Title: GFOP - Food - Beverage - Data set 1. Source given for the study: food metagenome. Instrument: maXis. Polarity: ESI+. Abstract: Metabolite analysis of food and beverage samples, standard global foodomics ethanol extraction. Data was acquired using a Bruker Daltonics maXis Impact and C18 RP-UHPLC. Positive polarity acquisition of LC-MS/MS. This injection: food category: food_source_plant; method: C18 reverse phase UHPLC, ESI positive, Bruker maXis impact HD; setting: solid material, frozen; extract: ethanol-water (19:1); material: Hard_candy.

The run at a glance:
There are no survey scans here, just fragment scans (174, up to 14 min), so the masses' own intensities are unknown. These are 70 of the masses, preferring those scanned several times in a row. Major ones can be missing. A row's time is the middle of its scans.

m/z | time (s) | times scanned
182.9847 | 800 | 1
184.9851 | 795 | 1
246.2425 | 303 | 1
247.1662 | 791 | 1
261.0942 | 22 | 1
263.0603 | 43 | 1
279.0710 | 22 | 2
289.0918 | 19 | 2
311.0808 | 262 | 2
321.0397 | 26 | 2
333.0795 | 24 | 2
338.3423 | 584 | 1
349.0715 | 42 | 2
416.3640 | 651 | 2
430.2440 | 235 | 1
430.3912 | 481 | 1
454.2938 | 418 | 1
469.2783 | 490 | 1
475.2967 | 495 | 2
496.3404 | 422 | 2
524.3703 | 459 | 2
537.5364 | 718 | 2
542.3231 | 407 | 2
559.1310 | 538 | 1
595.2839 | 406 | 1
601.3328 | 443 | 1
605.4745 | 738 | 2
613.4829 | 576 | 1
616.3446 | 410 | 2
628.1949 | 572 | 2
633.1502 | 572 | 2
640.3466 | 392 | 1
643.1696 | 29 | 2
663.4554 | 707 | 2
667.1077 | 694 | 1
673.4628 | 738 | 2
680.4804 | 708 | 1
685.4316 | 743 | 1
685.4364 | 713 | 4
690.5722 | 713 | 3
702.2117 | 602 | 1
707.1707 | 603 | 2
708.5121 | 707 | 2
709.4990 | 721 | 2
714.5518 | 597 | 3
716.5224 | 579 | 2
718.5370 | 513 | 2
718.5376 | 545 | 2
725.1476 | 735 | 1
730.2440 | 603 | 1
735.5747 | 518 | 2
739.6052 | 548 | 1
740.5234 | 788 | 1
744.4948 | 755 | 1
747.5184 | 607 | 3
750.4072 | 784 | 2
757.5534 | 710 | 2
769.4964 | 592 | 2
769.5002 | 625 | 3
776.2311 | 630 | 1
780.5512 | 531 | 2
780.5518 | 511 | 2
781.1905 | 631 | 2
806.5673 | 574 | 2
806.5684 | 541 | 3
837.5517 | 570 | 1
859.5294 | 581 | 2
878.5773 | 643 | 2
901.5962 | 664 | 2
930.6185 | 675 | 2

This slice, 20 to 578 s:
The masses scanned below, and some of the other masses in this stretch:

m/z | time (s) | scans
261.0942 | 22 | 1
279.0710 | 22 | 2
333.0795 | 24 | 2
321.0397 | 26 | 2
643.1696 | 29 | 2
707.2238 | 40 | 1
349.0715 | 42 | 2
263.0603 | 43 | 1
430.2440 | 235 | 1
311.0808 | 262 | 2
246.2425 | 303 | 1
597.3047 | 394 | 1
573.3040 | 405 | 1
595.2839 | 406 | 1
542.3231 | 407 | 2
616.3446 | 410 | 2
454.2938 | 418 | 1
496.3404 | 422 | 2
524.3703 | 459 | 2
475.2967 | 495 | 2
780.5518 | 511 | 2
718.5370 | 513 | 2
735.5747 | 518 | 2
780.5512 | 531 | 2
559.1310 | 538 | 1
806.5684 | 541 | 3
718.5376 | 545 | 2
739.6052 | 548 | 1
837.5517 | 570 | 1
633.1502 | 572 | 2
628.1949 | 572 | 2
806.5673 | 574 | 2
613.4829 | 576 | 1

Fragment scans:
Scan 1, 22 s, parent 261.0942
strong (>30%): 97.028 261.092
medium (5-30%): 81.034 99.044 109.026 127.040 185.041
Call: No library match. Tentative formulas, best first: C15H17O2S+ 0.27; C9H18NaO7+ 0.14. By mass alone: 97.028 C5H5O2+.

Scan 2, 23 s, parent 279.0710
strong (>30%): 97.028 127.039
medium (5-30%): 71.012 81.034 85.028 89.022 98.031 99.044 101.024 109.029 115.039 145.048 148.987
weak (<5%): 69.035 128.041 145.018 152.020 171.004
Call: Composition C10H15O9+; not identified further.
Assigned peaks:
- 71.012: C3H3O2+
- 81.034: C5H5O+ (C5H10O8 lost)
- 85.028: C4H5O2+ (C6H10O7 lost)
- 97.028: C5H5O2+ (C5H10O7 lost)
- 99.044: C5H7O2+ (C5H8O7 lost)
- 109.029: C6H5O2+ (C4H10O7 lost)
- 115.039: C5H7O3+ (C5H8O6 lost)
- 127.039: C6H7O3+ (C4H8O6 lost)

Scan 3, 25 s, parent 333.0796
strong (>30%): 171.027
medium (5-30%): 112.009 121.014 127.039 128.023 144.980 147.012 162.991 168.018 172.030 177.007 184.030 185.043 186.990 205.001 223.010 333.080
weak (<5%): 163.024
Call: Ion C11H18NaO10+, likely [M+Na]+ of C11H18O10; structure open.
Assigned peaks:
- 127.039: C6H7O3+
- 171.027: C5H8NaO5+ (C6H10O5 lost)
- 185.043: C8H9O5+
- 333.080: C11H18NaO10+ precursor

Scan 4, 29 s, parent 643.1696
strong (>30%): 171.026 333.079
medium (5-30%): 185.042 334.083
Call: Comes out with scan 3, and together they fit one molecule, C11H18O10, as [M+Na]+ there and [2M+Na]+ here. From this scan alone: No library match. Tentative formulas, best first: C28H35O15S+ 0.14.

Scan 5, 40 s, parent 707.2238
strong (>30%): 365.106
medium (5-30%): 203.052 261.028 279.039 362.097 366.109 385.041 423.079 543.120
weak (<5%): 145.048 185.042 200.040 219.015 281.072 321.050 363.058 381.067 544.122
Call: Ion formula probably C24H44NaO22+.
Assigned peaks:
- 203.052: C6H12NaO6+
- 385.041: C15H13O12+

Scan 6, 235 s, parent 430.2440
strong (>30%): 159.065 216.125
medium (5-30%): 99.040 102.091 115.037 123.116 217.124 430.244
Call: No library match. No formula scored well. By mass alone: 123.116 C9H15+, 102.091 C5H12NO+.

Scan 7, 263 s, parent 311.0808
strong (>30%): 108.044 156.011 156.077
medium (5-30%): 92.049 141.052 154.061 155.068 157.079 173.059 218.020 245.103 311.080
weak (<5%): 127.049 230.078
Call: [M+H]+ of C12H14N4O4S, probably Sulfadimethoxine, COc1cc(NS(=O)(=O)c2ccc(N)cc2)nc(OC)n1.
Assigned peaks:
- 92.049: C6H6N+ (*c1ccc(N)cc1)
- 108.044: C6H6NO+
- 154.061: C6H8N3O2+ (*Nc1cc(OC)nc(OC)n1)
- 156.011: C6H6NO2S+ (*S(=O)(=O)c1ccc(N)cc1)
- 156.077: C6H10N3O2+ (*Nc1cc(OC)nc(OC)n1)
- 245.103: C12H13N4O2+ (H2O2S lost)
- 311.080: C12H15N4O4S+ precursor
Ranked candidates for C12H14N4O4S [M+H]+:
- 79% Sulfadimethoxine, COc1cc(NS(=O)(=O)c2ccc(N)cc2)nc(OC)n1
- 9% sulphamoprine, COc1cc(OC)nc(NS(=O)(=O)c2ccc(N)cc2)n1
- 5% Sulfadoxine, COc1ncnc(NS(=O)(=O)c2ccc(N)cc2)c1OC
- 7% something else

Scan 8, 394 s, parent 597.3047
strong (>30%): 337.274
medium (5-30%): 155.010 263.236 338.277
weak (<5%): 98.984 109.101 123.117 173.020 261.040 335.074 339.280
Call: Tentatively the lipid LPI 18:2 (C27H49O12P, [M+H]+).
Assigned peaks:
- 123.117: C9H15+
- 155.010: C3H8O5P+
- 173.020: C3H10O6P+
- 263.236: C18H31O+
- 337.274: C21H37O3+

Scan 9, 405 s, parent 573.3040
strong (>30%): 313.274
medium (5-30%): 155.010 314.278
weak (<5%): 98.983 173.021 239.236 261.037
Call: Likely the lipid LPI 16:0 (C25H49O12P, [M+H]+).
Assigned peaks:
- 98.983: H4O4P+
- 155.010: C3H8O5P+
- 173.021: C3H10O6P+
- 239.236: C16H31O+
- 313.274: C19H37O3+

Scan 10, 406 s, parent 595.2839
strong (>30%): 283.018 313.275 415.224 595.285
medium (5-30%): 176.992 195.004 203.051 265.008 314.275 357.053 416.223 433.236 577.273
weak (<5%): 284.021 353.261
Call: Comes out with scan 9, and together they fit one molecule, C25H49O12P, as [M+H]+ there and [M+Na]+ here. So this ion is probably C25H49NaO12P+.

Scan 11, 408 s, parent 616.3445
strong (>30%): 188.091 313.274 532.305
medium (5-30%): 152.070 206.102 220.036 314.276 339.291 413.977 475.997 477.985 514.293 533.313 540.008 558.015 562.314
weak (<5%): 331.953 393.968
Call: Ion C27H55NO12P+, likely [M+H]+ of C27H54NO12P; structure open.
Assigned peaks:
- 152.070: C8H10NO2+
- 188.091: C8H14NO4+
- 206.102: C8H16NO5+
- 220.036: C7H11NO5P+
- 313.274: C19H37O3+
- 514.293: C26H45NO7P+
- 562.314: C27H49NO9P+ (3 H2O lost)
Ranked candidates for C27H54NO12P [M+H]+:
- 41% CCCCCCCCCCCCCCCC(=O)OCC(O)COP(=O)(O)OCCNCC1(O)OCC(O)C(O)C1O
- 13% CCCCCCCCCCCCCCCC(=O)OC(CO)COP(=O)(O)OCCNCC1(O)OCC(O)C(O)C1O
- 46% something else

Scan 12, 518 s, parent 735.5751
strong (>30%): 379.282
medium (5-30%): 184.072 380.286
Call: Composition C42H80NaO8+; not identified further. Likely class: Glycerolipids.

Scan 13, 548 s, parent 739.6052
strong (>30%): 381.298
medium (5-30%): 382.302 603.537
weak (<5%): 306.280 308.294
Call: Composition C42H84NaO8+; not identified further.

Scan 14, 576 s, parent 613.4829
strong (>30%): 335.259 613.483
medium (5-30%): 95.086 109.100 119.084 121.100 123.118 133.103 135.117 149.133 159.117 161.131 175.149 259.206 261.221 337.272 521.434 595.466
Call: Ion C39H65O5+, likely [M+H]+ of C39H64O5; structure open.
Assigned peaks:
- 95.086: C7H11+
- 121.100: C9H13+
- 135.117: C10H15+
- 159.117: C12H15+
- 161.131: C12H17+
- 259.206: C18H27O+
- 261.221: C18H29O+
- 335.259: C21H35O3+
- 337.272: C21H37O3+
- 521.434: C36H57O2+ (C3H8O3 lost)
- 613.483: C39H65O5+ precursor

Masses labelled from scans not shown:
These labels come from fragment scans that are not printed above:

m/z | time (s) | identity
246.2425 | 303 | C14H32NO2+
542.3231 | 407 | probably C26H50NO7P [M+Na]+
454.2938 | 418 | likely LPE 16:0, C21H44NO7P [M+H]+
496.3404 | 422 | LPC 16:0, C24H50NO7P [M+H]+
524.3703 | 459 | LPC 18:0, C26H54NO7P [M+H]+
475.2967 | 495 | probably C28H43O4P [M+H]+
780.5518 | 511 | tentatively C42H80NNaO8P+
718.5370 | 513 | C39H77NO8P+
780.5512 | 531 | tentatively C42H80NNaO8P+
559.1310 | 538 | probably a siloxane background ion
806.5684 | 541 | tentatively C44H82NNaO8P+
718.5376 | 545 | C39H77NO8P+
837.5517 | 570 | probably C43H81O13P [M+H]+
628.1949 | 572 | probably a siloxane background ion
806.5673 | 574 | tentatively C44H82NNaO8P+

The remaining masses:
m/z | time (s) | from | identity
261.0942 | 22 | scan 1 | no label
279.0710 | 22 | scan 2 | C10H15O9+
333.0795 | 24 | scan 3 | probably C11H18O10 [M+Na]+
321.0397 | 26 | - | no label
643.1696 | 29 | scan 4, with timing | probably [2M+Na]+ of the molecule that gives 333.0795 (C11H18O10)
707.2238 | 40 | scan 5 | tentatively C24H44NaO22+
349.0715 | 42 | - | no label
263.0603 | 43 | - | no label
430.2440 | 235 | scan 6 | no label
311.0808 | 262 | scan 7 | likely Sulfadimethoxine, C12H14N4O4S [M+H]+, often an added standard
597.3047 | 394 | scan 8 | tentatively LPI 18:2, C27H49O12P [M+H]+
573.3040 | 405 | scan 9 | likely LPI 16:0, C25H49O12P [M+H]+
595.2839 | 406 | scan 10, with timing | probably [M+Na]+ of the molecule that gives 573.3040 (likely LPI 16:0)
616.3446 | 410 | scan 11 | probably C27H54NO12P [M+H]+
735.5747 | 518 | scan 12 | C42H80NaO8+
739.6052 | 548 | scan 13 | C42H84NaO8+
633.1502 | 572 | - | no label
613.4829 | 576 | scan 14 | probably C39H64O5 [M+H]+

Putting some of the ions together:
- At 24 s, 2 masses probably come from one molecule, C11H18O10: 333.0795 [M+Na]+ and 643.1696 [2M+Na]+.
- At 405 s, 2 masses probably come from one molecule, likely LPI 16:0 (C25H49O12P): 573.3040 [M+H]+ and 595.2839 [M+Na]+.